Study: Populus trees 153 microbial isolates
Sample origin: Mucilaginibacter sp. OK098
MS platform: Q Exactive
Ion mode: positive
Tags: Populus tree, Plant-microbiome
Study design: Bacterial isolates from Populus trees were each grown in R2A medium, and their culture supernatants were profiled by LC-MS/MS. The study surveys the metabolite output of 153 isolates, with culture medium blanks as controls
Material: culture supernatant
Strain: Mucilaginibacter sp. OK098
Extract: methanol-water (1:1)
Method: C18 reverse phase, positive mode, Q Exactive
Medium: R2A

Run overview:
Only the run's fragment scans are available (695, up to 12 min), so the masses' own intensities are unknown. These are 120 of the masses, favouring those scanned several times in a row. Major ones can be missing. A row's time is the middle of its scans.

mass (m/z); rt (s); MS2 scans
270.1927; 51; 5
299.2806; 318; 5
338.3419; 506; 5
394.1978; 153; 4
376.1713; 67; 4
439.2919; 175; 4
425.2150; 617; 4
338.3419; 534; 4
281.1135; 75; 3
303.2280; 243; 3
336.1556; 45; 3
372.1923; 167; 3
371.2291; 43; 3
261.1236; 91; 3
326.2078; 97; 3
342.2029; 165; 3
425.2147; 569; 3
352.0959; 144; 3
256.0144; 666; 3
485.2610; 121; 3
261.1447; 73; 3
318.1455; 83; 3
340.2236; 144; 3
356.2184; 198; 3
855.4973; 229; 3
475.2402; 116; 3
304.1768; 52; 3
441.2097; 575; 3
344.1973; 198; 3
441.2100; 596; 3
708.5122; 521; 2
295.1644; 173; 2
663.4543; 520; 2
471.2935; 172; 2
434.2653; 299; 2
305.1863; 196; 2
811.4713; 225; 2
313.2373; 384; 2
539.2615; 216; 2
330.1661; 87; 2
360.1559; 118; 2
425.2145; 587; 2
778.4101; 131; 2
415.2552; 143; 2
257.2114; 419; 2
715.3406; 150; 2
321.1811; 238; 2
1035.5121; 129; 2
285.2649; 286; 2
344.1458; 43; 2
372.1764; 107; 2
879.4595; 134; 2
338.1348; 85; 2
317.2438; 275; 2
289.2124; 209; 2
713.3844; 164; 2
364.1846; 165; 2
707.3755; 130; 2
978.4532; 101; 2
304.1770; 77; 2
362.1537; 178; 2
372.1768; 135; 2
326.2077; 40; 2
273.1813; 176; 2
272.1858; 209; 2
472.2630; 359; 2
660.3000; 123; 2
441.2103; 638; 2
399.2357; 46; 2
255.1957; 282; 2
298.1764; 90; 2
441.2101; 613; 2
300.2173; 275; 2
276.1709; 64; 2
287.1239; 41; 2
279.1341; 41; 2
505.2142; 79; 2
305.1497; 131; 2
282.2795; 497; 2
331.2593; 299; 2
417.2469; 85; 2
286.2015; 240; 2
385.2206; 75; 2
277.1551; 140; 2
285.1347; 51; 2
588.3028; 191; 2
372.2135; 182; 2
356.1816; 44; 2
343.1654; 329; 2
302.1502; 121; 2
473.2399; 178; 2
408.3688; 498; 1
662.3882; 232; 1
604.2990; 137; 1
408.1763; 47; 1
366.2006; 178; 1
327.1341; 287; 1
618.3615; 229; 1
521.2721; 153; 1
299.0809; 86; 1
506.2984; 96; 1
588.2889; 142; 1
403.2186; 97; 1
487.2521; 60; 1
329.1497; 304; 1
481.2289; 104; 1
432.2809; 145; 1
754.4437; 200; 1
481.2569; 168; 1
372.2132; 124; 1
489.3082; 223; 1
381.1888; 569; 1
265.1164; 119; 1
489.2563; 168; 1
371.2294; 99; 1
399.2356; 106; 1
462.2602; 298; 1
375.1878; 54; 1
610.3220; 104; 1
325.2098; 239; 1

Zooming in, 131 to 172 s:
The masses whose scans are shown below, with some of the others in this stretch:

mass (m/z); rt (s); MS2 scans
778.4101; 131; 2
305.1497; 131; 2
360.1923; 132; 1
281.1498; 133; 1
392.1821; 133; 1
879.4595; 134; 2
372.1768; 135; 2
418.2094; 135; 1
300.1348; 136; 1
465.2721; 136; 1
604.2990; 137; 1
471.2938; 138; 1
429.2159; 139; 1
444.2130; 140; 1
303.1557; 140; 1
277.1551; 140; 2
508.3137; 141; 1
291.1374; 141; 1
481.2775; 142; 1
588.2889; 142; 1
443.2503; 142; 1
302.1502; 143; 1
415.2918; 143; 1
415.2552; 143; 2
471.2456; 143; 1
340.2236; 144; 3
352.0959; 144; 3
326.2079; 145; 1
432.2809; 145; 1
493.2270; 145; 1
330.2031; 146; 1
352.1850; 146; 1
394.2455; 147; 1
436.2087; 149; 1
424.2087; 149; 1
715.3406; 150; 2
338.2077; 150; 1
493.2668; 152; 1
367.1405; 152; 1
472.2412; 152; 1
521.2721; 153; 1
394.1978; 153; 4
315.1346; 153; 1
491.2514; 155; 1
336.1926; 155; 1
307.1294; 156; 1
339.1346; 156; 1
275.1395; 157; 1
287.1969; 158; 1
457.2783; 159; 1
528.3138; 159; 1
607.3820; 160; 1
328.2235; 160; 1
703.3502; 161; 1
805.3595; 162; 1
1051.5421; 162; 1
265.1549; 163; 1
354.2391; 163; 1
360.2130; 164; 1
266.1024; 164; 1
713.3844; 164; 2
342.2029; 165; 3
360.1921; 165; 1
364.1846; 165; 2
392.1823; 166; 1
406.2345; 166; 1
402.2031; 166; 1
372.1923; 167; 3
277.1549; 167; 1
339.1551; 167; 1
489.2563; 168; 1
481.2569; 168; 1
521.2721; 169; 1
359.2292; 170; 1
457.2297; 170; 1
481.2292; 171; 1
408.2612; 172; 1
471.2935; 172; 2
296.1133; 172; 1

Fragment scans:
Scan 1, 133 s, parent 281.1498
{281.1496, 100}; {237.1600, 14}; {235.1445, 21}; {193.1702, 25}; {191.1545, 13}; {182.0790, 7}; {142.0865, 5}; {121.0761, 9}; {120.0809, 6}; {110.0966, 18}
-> Likely formula C14H20N2O4 ([M+H]+, ion C14H21N2O4+).
Assigned peaks:
- 110.0966 C7H12N+
- 120.0809 C8H10N+
- 121.0761 C7H9N2+
- 142.0865 C7H12NO2+
- 191.1545 C12H19N2+
- 193.1702 C12H21N2+
- 235.1445 C13H19N2O2+
- 237.1600 C13H21N2O2+
- 281.1496 C14H21N2O4+ precursor

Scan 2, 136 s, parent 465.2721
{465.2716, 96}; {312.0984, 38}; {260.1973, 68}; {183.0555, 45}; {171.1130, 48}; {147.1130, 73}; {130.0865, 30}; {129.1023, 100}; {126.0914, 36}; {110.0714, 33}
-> Low-mass fragments fit 171.1130 C8H15N2O2+, 147.1130 C6H15N2O2+, 130.0865 C6H12NO2+, 129.1023 C6H13N2O+, 126.0914 C7H12NO+, 110.0714 C5H8N3+. Commonly read as 110.0714 (histidine immonium), though other structures fit. Tentative formulas, best first: C23H37N4O6+, score 0.37. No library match.

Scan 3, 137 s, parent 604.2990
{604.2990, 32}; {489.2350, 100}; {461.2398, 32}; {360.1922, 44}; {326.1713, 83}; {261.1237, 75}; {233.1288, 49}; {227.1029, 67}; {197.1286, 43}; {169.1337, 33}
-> [M+H]+ of C29H41N5O9; probably beta-casochemotide-1, CC(C)C(NC(=O)C1CCCN1C(=O)C(N)Cc1ccc(O)cc1)C(=O)NC(CCC(=O)O)C(=O)N1CCCC1C(=O)O or a near isomer. Class: Polypeptides.
Assigned peaks:
- 169.1337 C9H17N2O+
- 197.1286 C10H17N2O2+
- 227.1029 C10H15N2O4+
- 233.1288 C13H17N2O2+
- 261.1237 C14H17N2O3+
- 326.1713 C15H24N3O5+
- 360.1922 C19H26N3O4+
- 461.2398 C23H33N4O6+
- 489.2350 C24H33N4O7+
- 604.2990 C29H42N5O9+ precursor

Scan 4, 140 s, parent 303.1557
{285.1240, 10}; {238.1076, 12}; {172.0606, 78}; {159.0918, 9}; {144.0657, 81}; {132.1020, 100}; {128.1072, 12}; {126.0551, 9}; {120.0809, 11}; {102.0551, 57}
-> Likely formula C13H22N2O6 ([M+H]+, ion C13H23N2O6+).
Assigned peaks:
- 102.0551 C4H8NO2+
- 120.0809 C8H10N+
- 126.0551 C6H8NO2+
- 128.1072 C7H14NO+
- 132.1020 C6H14NO2+
- 144.0657 C6H10NO3+
- 159.0918 C10H11N2+
- 172.0606 C7H10NO4+
- 238.1076 C12H16NO4+

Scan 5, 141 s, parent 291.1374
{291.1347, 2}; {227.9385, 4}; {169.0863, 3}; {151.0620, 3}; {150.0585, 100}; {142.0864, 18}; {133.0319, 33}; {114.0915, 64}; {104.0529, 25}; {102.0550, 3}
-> Likely formula C12H22N2O4S ([M+H]+, ion C12H23N2O4S+).
Structure candidates for C12H22N2O4S [M+H]+, most likely first:
- 13% CSCCC(NC(=O)C(NC(C)=O)C(C)C)C(=O)O (in silico)
- 87% none of these
Assigned peaks:
- 104.0529 C4H10NS+
- 114.0915 C6H12NO+
- 133.0319 C5H9O2S+
- 142.0864 C7H12NO2+
- 150.0585 C5H12NO2S+
- 291.1347 C12H23N2O4S+ precursor

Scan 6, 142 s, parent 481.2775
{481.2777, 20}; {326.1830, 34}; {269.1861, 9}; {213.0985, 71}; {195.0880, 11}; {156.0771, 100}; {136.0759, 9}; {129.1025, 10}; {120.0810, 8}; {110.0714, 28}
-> Ion formula probably C22H37N6O6+. Another ion of the same compound would help confirm this.
Assigned peaks:
- 110.0714 C5H8N3+
- 120.0810 C8H10N+
- 129.1025 C6H13N2O+
- 136.0759 C8H10NO+
- 156.0771 C6H10N3O2+
- 195.0880 C8H11N4O2+
- 213.0985 C8H13N4O3+
- 269.1861 C14H25N2O3+
- 326.1830 C14H24N5O4+
- 481.2777 C22H37N6O6+ precursor

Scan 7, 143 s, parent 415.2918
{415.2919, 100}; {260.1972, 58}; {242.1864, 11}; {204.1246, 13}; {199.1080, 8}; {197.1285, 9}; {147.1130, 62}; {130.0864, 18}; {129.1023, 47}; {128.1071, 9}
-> Likely formula C20H38N4O5 ([M+H]+, ion C20H39N4O5+). Class: Polypeptides.
Assigned peaks:
- 128.1071 C7H14NO+
- 129.1023 C6H13N2O+
- 130.0864 C6H12NO2+
- 147.1130 C6H15N2O2+
- 197.1285 C10H17N2O2+
- 199.1080 C9H15N2O3+
- 242.1864 C12H24N3O2+
- 260.1972 C12H26N3O3+
- 415.2919 C20H39N4O5+ precursor

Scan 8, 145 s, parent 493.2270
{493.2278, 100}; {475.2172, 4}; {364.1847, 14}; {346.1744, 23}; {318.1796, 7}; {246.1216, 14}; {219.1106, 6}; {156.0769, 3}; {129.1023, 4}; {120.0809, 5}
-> Likely formula C21H34N4O8 ([M+Na]+, ion C21H34N4NaO8+). Another ion of the same compound would help confirm this.
Assigned peaks:
- 120.0809 C8H10N+
- 129.1023 C6H13N2O+
- 156.0769 C6H10N3O2+
- 219.1106 C10H16N2NaO2+
- 246.1216 C11H17N3NaO2+
- 318.1796 C15H25N3NaO3+
- 346.1744 C16H25N3NaO4+
- 364.1847 C16H27N3NaO5+
- 475.2172 C21H32N4NaO7+
- 493.2278 C21H34N4NaO8+ precursor

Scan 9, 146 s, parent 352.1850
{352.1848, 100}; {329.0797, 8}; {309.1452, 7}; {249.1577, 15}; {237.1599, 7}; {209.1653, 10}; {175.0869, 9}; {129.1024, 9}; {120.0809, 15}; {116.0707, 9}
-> Low-mass fragments fit 129.1024 C6H13N2O+, 120.0809 C8H10N+, 116.0707 C5H10NO2+. Commonly read as 120.0809 (phenylalanine immonium), though other structures fit. No confident formula. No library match.

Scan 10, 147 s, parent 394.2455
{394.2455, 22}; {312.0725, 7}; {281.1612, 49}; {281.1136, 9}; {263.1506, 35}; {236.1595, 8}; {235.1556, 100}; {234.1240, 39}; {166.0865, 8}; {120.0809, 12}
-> Low-mass fragments fit 120.0809 C8H10N+. No confident formula. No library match.

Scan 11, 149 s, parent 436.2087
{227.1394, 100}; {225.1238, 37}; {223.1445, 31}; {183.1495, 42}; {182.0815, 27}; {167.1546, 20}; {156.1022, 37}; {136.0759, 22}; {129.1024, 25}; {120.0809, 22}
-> Likely formula C21H29N3O7 ([M+H]+, ion C21H30N3O7+).
Assigned peaks:
- 120.0809 C8H10N+
- 129.1024 C6H13N2O+
- 136.0759 C8H10NO+
- 156.1022 C8H14NO2+
- 167.1546 C10H19N2+
- 182.0815 C9H12NO3+
- 183.1495 C10H19N2O+
- 223.1445 C12H19N2O2+
- 225.1238 C11H17N2O3+
- 227.1394 C11H19N2O3+

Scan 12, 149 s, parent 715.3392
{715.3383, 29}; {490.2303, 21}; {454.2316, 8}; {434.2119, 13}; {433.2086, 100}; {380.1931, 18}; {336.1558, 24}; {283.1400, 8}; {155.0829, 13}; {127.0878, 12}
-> Likely formula C33H46N8O10 ([M+H]+, ion C33H47N8O10+).
Assigned peaks:
- 490.2303 C23H32N5O7+
- 715.3383 C33H47N8O10+ precursor

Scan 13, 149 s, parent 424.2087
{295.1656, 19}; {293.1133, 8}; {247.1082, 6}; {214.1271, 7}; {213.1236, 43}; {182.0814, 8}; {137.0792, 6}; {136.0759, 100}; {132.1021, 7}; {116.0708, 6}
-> Tentatively Glu-Tyr-Leu, CC(C)CC(NC(=O)C(Cc1ccc(O)cc1)NC(=O)C(N)CCC(=O)O)C(=O)O or a related isomer (C20H29N3O7, [M+H]+).
Assigned peaks:
- 116.0708 C5H10NO2+
- 132.1021 C6H14NO2+
- 136.0759 C8H10NO+
- 182.0814 C9H12NO3+
- 213.1236 C10H17N2O3+
- 247.1082 C13H15N2O3+
- 293.1133 C14H17N2O5+
- 295.1656 C15H23N2O4+

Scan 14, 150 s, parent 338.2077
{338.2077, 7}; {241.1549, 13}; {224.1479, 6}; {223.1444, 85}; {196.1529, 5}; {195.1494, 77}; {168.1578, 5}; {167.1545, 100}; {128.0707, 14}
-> Likely formula C17H27N3O4 ([M+H]+, ion C17H28N3O4+).
Assigned peaks:
- 128.0707 C6H10NO2+
- 167.1545 C10H19N2+
- 195.1494 C11H19N2O+
- 223.1444 C12H19N2O2+
- 241.1549 C12H21N2O3+
- 338.2077 C17H28N3O4+ precursor

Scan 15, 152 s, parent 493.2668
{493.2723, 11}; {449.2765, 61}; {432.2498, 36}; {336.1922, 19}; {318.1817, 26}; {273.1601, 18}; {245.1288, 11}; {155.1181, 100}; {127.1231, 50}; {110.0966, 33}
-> Mass differences fit CO2 to 449.2765. Low-mass fragments fit 155.1181 C8H15N2O+, 127.1231 C7H15N2+, 110.0966 C7H12N+. Tentative formulas, best first: C24H37N4O7+, score 0.11. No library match.

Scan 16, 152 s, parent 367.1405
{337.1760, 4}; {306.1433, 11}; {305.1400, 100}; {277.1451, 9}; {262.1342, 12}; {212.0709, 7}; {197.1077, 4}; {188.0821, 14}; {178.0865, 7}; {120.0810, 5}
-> Tentative formulas, best first: C19H19N4O4+, score 0.82. If right, neutral C19H18N4O4, [M+H]+. If C19H19N4O4+: fragments: 305.1400 C18H17N4O+, 277.1451 C17H17N4+, 262.1342 C17H16N3+, 212.0709 C13H10NO2+, 197.1077 C13H13N2+, 188.0821 C10H10N3O+, 178.0865 C10H12NO2+, 120.0810 C8H10N+. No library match.

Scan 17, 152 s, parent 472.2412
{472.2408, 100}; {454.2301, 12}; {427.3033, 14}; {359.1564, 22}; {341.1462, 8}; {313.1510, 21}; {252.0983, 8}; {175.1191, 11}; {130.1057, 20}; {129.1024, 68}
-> Ion formula probably C20H34N5O8+. A better scan would help confirm this.
Assigned peaks:
- 129.1024 C6H13N2O+
- 175.1191 C6H15N4O2+
- 252.0983 C11H14N3O4+
- 313.1510 C13H21N4O5+
- 341.1462 C14H21N4O6+
- 359.1564 C14H23N4O7+
- 454.2301 C20H32N5O7+
- 472.2408 C20H34N5O8+ precursor

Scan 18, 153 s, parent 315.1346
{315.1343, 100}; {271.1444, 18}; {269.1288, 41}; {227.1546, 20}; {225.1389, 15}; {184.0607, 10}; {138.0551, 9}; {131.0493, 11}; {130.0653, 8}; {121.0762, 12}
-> Likely formula C17H18N2O4 ([M+H]+, ion C17H19N2O4+).
Assigned peaks:
- 121.0762 C7H9N2+
- 130.0653 C9H8N+
- 131.0493 C9H7O+
- 138.0551 C7H8NO2+
- 184.0607 C8H10NO4+
- 225.1389 C15H17N2+
- 227.1546 C15H19N2+
- 269.1288 C16H17N2O2+
- 271.1444 C16H19N2O2+
- 315.1343 C17H19N2O4+ precursor

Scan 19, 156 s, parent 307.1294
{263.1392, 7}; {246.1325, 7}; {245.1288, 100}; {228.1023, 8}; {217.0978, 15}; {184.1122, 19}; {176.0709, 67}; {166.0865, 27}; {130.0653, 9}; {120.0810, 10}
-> Likely formula C15H18N2O5 ([M+H]+, ion C15H19N2O5+).
Structure candidates for C15H18N2O5 [M+H]+, most likely first:
- 27% O=C(O)C(Cc1ccccc1)NC(=O)C1CCCN1C(=O)O
- 6% Carbobenzoxyglycyl-proline, O=C(NCC(=O)N1CCCC1C(=O)O)OCc1ccccc1
- 67% none of these
Assigned peaks:
- 120.0810 C8H10N+
- 130.0653 C9H8N+
- 166.0865 C9H12NO2+
- 176.0709 C10H10NO2+
- 184.1122 C13H14N+
- 217.0978 C12H13N2O2+
- 228.1023 C14H14NO2+
- 245.1288 C14H17N2O2+
- 263.1392 C14H19N2O3+

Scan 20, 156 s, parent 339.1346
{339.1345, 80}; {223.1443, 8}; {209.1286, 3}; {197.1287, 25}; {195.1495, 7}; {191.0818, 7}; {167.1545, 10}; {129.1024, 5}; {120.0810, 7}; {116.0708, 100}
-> Ion formula probably C19H19N2O4+. A better scan would help confirm this.
Assigned peaks:
- 116.0708 C5H10NO2+
- 120.0810 C8H10N+
- 191.0818 C10H11N2O2+
- 339.1345 C19H19N2O4+ precursor

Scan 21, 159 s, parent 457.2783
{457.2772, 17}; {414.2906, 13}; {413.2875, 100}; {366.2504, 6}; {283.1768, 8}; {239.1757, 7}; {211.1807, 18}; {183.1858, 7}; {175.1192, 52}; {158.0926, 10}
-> Mass differences fit CO2 to 413.2875. Low-mass fragments fit 158.0926 C6H12N3O2+. Tentative formulas, best first: C20H37N6O6+, score 0.25. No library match.

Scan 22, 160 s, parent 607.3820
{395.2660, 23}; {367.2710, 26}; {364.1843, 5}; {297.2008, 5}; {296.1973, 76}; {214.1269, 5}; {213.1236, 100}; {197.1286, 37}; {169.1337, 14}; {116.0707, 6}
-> Tentatively CC(C)C(NC(=O)C1CCCN1)C(=O)NC(C(=O)NC(C(=O)N1CCCC1C(=O)N1CCCC1C(=O)O)C(C)C)C(C)C or a related isomer (C30H50N6O7, [M+H]+). Class: Polypeptides.
Assigned peaks:
- 116.0707 C5H10NO2+
- 169.1337 C9H17N2O+
- 197.1286 C10H17N2O2+
- 213.1236 C10H17N2O3+
- 296.1973 C15H26N3O3+
- 364.1843 C13H26N5O7+
- 367.2710 C19H35N4O3+
- 395.2660 C20H35N4O4+

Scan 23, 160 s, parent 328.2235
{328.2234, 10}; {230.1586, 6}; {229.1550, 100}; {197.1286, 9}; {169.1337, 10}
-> Tentatively Diprotin B, CC(C)CC(NC(=O)C1CCCN1C(=O)C(N)C(C)C)C(=O)O or a related isomer (C16H29N3O4, [M+H]+).
Structure candidates for C16H29N3O4 [M+H]+, most likely first:
- 31% Diprotin B, CC(C)CC(NC(=O)C1CCCN1C(=O)C(N)C(C)C)C(=O)O
- 31% CCC(C)C(NC(=O)C1CCCN1C(=O)C(N)C(C)C)C(=O)O
- 38% none of these
Assigned peaks:
- 169.1337 C9H17N2O+
- 197.1286 C10H17N2O2+
- 229.1550 C11H21N2O3+
- 328.2234 C16H30N3O4+ precursor

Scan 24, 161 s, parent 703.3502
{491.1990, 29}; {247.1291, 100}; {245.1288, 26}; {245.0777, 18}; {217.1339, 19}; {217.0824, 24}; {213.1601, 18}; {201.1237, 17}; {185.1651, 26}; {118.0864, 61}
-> Ion formula probably C30H51N6O13+.
Assigned peaks:
- 118.0864 C5H12NO2+
- 185.1651 C10H21N2O+
- 201.1237 C9H17N2O3+
- 213.1601 C11H21N2O2+
- 217.0824 C8H13N2O5+
- 217.1339 C13H17N2O+
- 245.1288 C14H17N2O2+
- 247.1291 C10H19N2O5+
- 491.1990 C19H31N4O11+

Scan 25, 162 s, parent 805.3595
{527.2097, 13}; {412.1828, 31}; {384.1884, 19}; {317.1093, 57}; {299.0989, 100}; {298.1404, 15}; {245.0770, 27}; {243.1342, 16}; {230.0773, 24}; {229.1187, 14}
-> No confident formula. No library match.

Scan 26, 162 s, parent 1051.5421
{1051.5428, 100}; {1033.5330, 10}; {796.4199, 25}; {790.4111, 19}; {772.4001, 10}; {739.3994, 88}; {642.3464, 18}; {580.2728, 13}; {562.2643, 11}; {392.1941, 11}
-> Mass differences fit H2O to 1033.5330. No confident formula. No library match.

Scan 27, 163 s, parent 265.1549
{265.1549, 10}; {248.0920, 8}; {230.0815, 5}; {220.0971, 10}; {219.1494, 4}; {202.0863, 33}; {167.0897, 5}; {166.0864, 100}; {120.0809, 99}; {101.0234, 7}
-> Likely formula C14H20N2O3 ([M+H]+, ion C14H21N2O3+).
Structure candidates for C14H20N2O3 [M+H]+, most likely first:
- 14% Valylphenylalanine, CC(C)C(N)C(=O)NC(Cc1ccccc1)C(=O)O
- 4% 2-(5-aminopentanoylamino)-3-phenylpropanoic acid, NCCCCC(=O)NC(Cc1ccccc1)C(=O)O
- 82% none of these
Assigned peaks:
- 101.0234 C4H5O3+
- 120.0809 C8H10N+
- 166.0864 C9H12NO2+
- 202.0863 C12H12NO2+
- 219.1494 C13H19N2O+
- 220.0971 C12H14NO3+
- 265.1549 C14H21N2O3+ precursor

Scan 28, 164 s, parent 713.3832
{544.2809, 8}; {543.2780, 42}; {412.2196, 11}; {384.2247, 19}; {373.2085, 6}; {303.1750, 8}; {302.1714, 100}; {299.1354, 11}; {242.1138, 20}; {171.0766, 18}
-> Ion formula probably C31H53N8O11+.
Assigned peaks:
- 171.0766 C7H11N2O3+
- 242.1138 C10H16N3O4+
- 384.2247 C17H30N5O5+
- 543.2780 C23H39N6O9+

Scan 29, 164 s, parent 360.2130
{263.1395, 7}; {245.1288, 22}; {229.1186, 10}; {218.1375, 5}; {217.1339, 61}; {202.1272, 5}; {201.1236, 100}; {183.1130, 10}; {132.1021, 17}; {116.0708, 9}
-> Likely formula C16H29N3O6 ([M+H]+, ion C16H30N3O6+).
Assigned peaks:
- 116.0708 C5H10NO2+
- 132.1021 C6H14NO2+
- 183.1130 C9H15N2O2+
- 201.1236 C9H17N2O3+
- 217.1339 C13H17N2O+
- 229.1186 C10H17N2O4+
- 245.1288 C14H17N2O2+
- 263.1395 C14H19N2O3+

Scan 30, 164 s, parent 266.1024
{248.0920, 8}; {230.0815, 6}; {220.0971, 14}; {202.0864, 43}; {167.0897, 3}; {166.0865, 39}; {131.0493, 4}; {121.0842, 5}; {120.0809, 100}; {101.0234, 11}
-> Likely N-succinyl-phenylalanine, O=C(O)CCC(=O)NC(Cc1ccccc1)C(=O)O (C13H15NO5, [M+H]+).
Structure candidates for C13H15NO5 [M+H]+, most likely first:
- 74% N-succinyl-phenylalanine, O=C(O)CCC(=O)NC(Cc1ccccc1)C(=O)O
- 26% none of these
Assigned peaks:
- 101.0234 C4H5O3+ (*C(=O)CCC(=O)O)
- 120.0809 C8H10N+ phenylalanine immonium
- 166.0865 C9H12NO2+ (*NC(Cc1ccccc1)C(=O)O)
- 202.0864 C12H12NO2+
- 220.0971 C12H14NO3+
- 230.0815 C13H12NO3+
- 248.0920 C13H14NO4+

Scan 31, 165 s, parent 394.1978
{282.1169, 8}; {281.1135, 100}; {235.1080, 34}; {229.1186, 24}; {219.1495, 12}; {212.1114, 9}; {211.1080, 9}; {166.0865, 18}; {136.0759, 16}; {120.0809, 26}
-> Likely formula C19H27N3O6 ([M+H]+, ion C19H28N3O6+).
Assigned peaks:
- 120.0809 C8H10N+
- 136.0759 C8H10NO+
- 166.0865 C9H12NO2+
- 211.1080 C10H15N2O3+
- 219.1495 C13H19N2O+
- 229.1186 C10H17N2O4+
- 235.1080 C12H15N2O3+
- 281.1135 C13H17N2O5+

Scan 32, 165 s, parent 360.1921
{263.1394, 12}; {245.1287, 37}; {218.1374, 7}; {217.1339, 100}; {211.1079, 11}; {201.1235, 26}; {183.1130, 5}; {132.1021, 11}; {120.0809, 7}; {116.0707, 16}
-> Likely formula C19H25N3O4 ([M+H]+, ion C19H26N3O4+).
Structure candidates for C19H25N3O4 [M+H]+, most likely first:
- 46% Pro-Phe-Pro, O=C(NC(Cc1ccccc1)C(=O)N1CCCC1C(=O)O)C1CCCN1
- 19% Phe-Pro-Pro, NC(Cc1ccccc1)C(=O)N1CCCC1C(=O)N1CCCC1C(=O)O
- 35% none of these
Assigned peaks:
- 116.0707 C5H10NO2+
- 120.0809 C8H10N+
- 132.1021 C6H14NO2+
- 183.1130 C9H15N2O2+
- 201.1235 C9H17N2O3+
- 211.1079 C10H15N2O3+
- 217.1339 C13H17N2O+
- 245.1287 C14H17N2O2+
- 263.1394 C14H19N2O3+

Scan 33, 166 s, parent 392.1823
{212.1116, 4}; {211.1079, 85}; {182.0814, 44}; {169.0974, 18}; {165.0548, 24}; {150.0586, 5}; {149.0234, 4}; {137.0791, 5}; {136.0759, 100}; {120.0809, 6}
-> Likely formula C19H25N3O6 ([M+H]+, ion C19H26N3O6+).
Assigned peaks:
- 120.0809 C8H10N+
- 136.0759 C8H10NO+
- 165.0548 C9H9O3+
- 169.0974 C8H13N2O2+
- 182.0814 C9H12NO3+
- 211.1079 C10H15N2O3+

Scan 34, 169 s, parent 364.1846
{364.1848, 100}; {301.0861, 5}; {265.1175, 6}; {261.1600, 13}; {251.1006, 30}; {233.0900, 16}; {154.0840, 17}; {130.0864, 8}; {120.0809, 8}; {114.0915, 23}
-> Likely formula C16H27N3O5 ([M+Na]+, ion C16H27N3NaO5+).
Assigned peaks:
- 114.0915 C6H12NO+
- 120.0809 C8H10N+
- 130.0864 C6H12NO2+
- 154.0840 C6H13NNaO2+
- 233.0900 C10H14N2NaO3+
- 251.1006 C10H16N2NaO4+
- 261.1600 C15H21N2O2+
- 265.1175 C13H17N2O4+
- 364.1848 C16H27N3NaO5+ precursor

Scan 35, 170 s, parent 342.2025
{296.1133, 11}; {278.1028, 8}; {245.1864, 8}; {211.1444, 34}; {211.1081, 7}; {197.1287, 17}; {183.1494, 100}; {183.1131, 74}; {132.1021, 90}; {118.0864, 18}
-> Elutes with scan 34, and the two masses fit one molecule, C16H27N3O5, as [M+Na]+ there and [M+H]+ here. So this ion is probably C16H28N3O5+.
Assigned peaks:
- 118.0864 C5H12NO2+
- 132.1021 C6H14NO2+
- 183.1131 C9H15N2O2+
- 183.1494 C10H19N2O+
- 197.1287 C10H17N2O2+
- 211.1081 C10H15N2O3+
- 211.1444 C11H19N2O2+
- 245.1864 C12H25N2O3+

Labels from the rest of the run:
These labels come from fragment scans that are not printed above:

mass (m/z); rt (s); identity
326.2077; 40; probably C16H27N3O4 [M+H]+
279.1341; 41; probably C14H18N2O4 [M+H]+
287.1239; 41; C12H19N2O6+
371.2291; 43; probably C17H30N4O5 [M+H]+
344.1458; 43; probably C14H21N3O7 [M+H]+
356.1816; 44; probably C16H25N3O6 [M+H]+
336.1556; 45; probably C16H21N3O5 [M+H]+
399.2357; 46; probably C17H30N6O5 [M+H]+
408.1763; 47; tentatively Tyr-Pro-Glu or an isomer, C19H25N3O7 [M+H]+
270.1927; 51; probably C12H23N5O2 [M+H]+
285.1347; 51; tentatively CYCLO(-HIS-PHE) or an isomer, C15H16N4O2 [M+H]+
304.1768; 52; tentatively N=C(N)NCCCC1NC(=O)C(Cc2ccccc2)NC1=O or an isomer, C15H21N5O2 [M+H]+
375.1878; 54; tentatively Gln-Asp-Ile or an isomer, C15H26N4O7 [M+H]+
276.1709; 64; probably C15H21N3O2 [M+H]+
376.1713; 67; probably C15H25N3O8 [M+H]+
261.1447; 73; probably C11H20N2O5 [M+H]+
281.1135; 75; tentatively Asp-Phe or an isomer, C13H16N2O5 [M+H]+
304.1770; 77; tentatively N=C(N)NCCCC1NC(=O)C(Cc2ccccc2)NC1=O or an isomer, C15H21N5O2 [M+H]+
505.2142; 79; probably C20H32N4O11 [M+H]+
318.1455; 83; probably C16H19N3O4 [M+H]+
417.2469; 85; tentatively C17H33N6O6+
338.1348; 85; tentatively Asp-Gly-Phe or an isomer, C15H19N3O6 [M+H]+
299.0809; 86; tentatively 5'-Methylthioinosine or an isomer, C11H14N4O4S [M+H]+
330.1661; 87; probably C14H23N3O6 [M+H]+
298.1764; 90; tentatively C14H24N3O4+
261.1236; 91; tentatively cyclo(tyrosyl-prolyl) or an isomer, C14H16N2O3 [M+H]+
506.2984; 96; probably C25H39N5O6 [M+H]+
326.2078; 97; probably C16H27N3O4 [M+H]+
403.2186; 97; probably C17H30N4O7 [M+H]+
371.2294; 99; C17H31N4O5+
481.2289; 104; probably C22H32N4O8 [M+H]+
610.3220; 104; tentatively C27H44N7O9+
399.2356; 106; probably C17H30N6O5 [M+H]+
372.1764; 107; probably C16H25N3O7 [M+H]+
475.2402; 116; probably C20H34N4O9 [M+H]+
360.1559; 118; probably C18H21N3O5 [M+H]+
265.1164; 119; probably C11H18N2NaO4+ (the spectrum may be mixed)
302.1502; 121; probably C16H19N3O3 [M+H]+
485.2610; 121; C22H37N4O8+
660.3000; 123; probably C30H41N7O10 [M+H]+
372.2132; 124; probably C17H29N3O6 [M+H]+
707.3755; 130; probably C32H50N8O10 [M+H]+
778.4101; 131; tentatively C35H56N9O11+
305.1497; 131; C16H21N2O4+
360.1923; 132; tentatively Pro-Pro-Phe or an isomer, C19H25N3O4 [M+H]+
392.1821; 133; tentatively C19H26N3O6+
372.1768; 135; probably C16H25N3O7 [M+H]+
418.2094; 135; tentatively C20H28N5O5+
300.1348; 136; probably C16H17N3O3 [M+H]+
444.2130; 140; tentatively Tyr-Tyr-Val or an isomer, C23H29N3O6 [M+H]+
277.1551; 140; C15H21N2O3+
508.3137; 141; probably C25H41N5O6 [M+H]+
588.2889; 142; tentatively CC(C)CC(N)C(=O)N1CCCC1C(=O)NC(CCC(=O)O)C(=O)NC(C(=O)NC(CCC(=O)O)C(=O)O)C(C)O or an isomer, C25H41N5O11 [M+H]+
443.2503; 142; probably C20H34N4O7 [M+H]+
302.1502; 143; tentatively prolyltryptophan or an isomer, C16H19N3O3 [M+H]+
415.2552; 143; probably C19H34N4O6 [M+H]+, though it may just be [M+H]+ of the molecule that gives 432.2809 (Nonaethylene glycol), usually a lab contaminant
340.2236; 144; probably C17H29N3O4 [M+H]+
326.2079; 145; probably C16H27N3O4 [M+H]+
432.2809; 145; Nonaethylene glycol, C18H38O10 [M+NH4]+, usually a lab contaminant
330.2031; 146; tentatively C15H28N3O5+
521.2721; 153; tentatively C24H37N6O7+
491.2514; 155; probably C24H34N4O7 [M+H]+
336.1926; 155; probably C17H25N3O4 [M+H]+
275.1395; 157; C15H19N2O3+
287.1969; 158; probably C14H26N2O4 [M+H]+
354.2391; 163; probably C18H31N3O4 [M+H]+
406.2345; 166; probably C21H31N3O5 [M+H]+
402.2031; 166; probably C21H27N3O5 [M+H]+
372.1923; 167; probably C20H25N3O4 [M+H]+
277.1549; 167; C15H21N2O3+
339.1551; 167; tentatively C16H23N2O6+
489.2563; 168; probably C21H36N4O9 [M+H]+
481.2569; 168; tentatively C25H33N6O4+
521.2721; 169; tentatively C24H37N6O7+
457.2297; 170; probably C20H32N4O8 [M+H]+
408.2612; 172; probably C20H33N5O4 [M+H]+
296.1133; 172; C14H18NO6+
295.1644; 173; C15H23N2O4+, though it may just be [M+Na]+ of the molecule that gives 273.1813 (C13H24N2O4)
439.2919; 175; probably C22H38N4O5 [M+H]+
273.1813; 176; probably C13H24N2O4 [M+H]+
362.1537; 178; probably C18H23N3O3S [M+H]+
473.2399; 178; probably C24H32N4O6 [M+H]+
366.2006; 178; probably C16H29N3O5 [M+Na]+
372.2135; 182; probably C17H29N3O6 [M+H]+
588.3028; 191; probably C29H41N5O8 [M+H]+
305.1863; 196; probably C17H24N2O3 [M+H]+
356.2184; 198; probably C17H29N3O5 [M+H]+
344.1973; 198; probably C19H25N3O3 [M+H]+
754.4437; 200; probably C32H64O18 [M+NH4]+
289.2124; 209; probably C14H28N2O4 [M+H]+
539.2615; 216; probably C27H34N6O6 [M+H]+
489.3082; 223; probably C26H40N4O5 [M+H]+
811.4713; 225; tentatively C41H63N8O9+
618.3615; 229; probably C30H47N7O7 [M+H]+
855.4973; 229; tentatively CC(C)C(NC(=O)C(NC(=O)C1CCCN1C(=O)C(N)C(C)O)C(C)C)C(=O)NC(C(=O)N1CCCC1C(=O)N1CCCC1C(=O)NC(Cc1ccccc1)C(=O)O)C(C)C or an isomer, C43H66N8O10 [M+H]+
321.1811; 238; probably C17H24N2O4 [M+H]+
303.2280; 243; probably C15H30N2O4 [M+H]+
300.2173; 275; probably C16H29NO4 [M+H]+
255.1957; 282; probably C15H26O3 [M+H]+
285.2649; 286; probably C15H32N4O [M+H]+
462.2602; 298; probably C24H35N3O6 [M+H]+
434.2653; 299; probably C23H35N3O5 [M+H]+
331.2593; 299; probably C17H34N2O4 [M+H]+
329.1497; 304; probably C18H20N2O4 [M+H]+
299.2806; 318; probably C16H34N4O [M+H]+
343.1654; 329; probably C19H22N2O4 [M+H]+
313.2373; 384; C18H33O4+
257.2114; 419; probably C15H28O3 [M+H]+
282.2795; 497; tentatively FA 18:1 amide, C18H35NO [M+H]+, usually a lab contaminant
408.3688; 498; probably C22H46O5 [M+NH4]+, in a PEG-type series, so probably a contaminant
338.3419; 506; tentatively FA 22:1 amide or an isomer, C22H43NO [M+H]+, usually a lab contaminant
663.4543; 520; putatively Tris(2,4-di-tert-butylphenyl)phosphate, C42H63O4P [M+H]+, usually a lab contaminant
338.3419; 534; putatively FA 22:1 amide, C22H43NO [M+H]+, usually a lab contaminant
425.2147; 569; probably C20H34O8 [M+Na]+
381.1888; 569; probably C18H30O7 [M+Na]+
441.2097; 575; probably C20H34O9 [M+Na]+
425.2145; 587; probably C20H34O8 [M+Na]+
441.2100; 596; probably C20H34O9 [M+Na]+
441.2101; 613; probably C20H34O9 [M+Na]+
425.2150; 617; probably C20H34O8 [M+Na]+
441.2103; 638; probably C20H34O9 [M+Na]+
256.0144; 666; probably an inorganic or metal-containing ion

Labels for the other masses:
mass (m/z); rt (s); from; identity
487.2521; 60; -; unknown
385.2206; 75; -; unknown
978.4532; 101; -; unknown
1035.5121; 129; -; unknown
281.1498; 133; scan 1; probably C14H20N2O4 [M+H]+
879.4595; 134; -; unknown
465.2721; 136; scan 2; unknown
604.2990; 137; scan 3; likely beta-casochemotide-1 or an isomer, C29H41N5O9 [M+H]+
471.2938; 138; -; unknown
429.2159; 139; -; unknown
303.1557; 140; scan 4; probably C13H22N2O6 [M+H]+
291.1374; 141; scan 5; probably C12H22N2O4S [M+H]+
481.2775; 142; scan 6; tentatively C22H37N6O6+
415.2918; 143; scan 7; probably C20H38N4O5 [M+H]+
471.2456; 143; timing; probably [M+H]+ of the molecule that gives 493.2270 (C21H34N4O8)
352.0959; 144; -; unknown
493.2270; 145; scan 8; probably C21H34N4O8 [M+Na]+
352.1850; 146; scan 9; unknown
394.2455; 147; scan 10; unknown
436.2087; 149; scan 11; probably C21H29N3O7 [M+H]+
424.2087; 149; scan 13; tentatively Glu-Tyr-Leu or an isomer, C20H29N3O7 [M+H]+
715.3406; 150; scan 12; probably C33H46N8O10 [M+H]+
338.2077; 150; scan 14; probably C17H27N3O4 [M+H]+
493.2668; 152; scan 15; unknown
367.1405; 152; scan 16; unknown
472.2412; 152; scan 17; tentatively C20H34N5O8+
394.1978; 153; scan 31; probably C19H27N3O6 [M+H]+
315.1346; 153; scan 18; probably C17H18N2O4 [M+H]+
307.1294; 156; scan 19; probably C15H18N2O5 [M+H]+
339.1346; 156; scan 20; tentatively C19H19N2O4+
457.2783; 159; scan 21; unknown
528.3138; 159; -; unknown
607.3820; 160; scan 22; tentatively CC(C)C(NC(=O)C1CCCN1)C(=O)NC(C(=O)NC(C(=O)N1CCCC1C(=O)N1CCCC1C(=O)O)C(C)C)C(C)C or an isomer, C30H50N6O7 [M+H]+
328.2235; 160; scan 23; tentatively Diprotin B or an isomer, C16H29N3O4 [M+H]+
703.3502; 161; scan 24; tentatively C30H51N6O13+
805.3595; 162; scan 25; unknown
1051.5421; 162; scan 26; unknown
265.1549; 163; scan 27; probably C14H20N2O3 [M+H]+
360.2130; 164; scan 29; probably C16H29N3O6 [M+H]+
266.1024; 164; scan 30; likely N-succinyl-phenylalanine, C13H15NO5 [M+H]+
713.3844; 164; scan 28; tentatively C31H53N8O11+
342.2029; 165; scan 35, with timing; probably [M+H]+ of the molecule that gives 364.1846 (C16H27N3O5)
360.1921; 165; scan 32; probably C19H25N3O4 [M+H]+
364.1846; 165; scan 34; probably C16H27N3O5 [M+Na]+
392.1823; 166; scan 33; probably C19H25N3O6 [M+H]+
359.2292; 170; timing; probably [M+NH4]+ of the molecule that gives 364.1846 (C16H27N3O5)
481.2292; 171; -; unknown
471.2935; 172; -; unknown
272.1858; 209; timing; probably [M+H-NH3]+ of the molecule that gives 289.2124 (C14H28N2O4)
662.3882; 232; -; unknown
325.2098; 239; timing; probably [M+Na]+ of the molecule that gives 303.2280 (C15H30N2O4)
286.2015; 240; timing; probably [M+H-NH3]+ of the molecule that gives 303.2280 (C15H30N2O4)
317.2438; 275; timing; probably [M+NH4]+ of the molecule that gives 300.2173 (C16H29NO4)
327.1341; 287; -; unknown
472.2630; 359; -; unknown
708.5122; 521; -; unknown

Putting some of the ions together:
- At 145 s, 2 masses probably come from one molecule, C21H34N4O8: 493.2270 [M+Na]+ and 471.2456 [M+H]+.
- At 165 s, 3 masses probably come from one molecule, C16H27N3O5: 364.1846 [M+Na]+, 342.2029 [M+H]+ and 359.2292 [M+NH4]+.
- At 209 s, 2 masses probably come from one molecule, C14H28N2O4: 289.2124 [M+H]+ and 272.1858 [M+H-NH3]+.
- At 243 s, 3 masses probably come from one molecule, C15H30N2O4: 303.2280 [M+H]+, 325.2098 [M+Na]+ and 286.2015 [M+H-NH3]+.
- At 275 s, 2 masses probably come from one molecule, C16H29NO4: 300.2173 [M+H]+ and 317.2438 [M+NH4]+.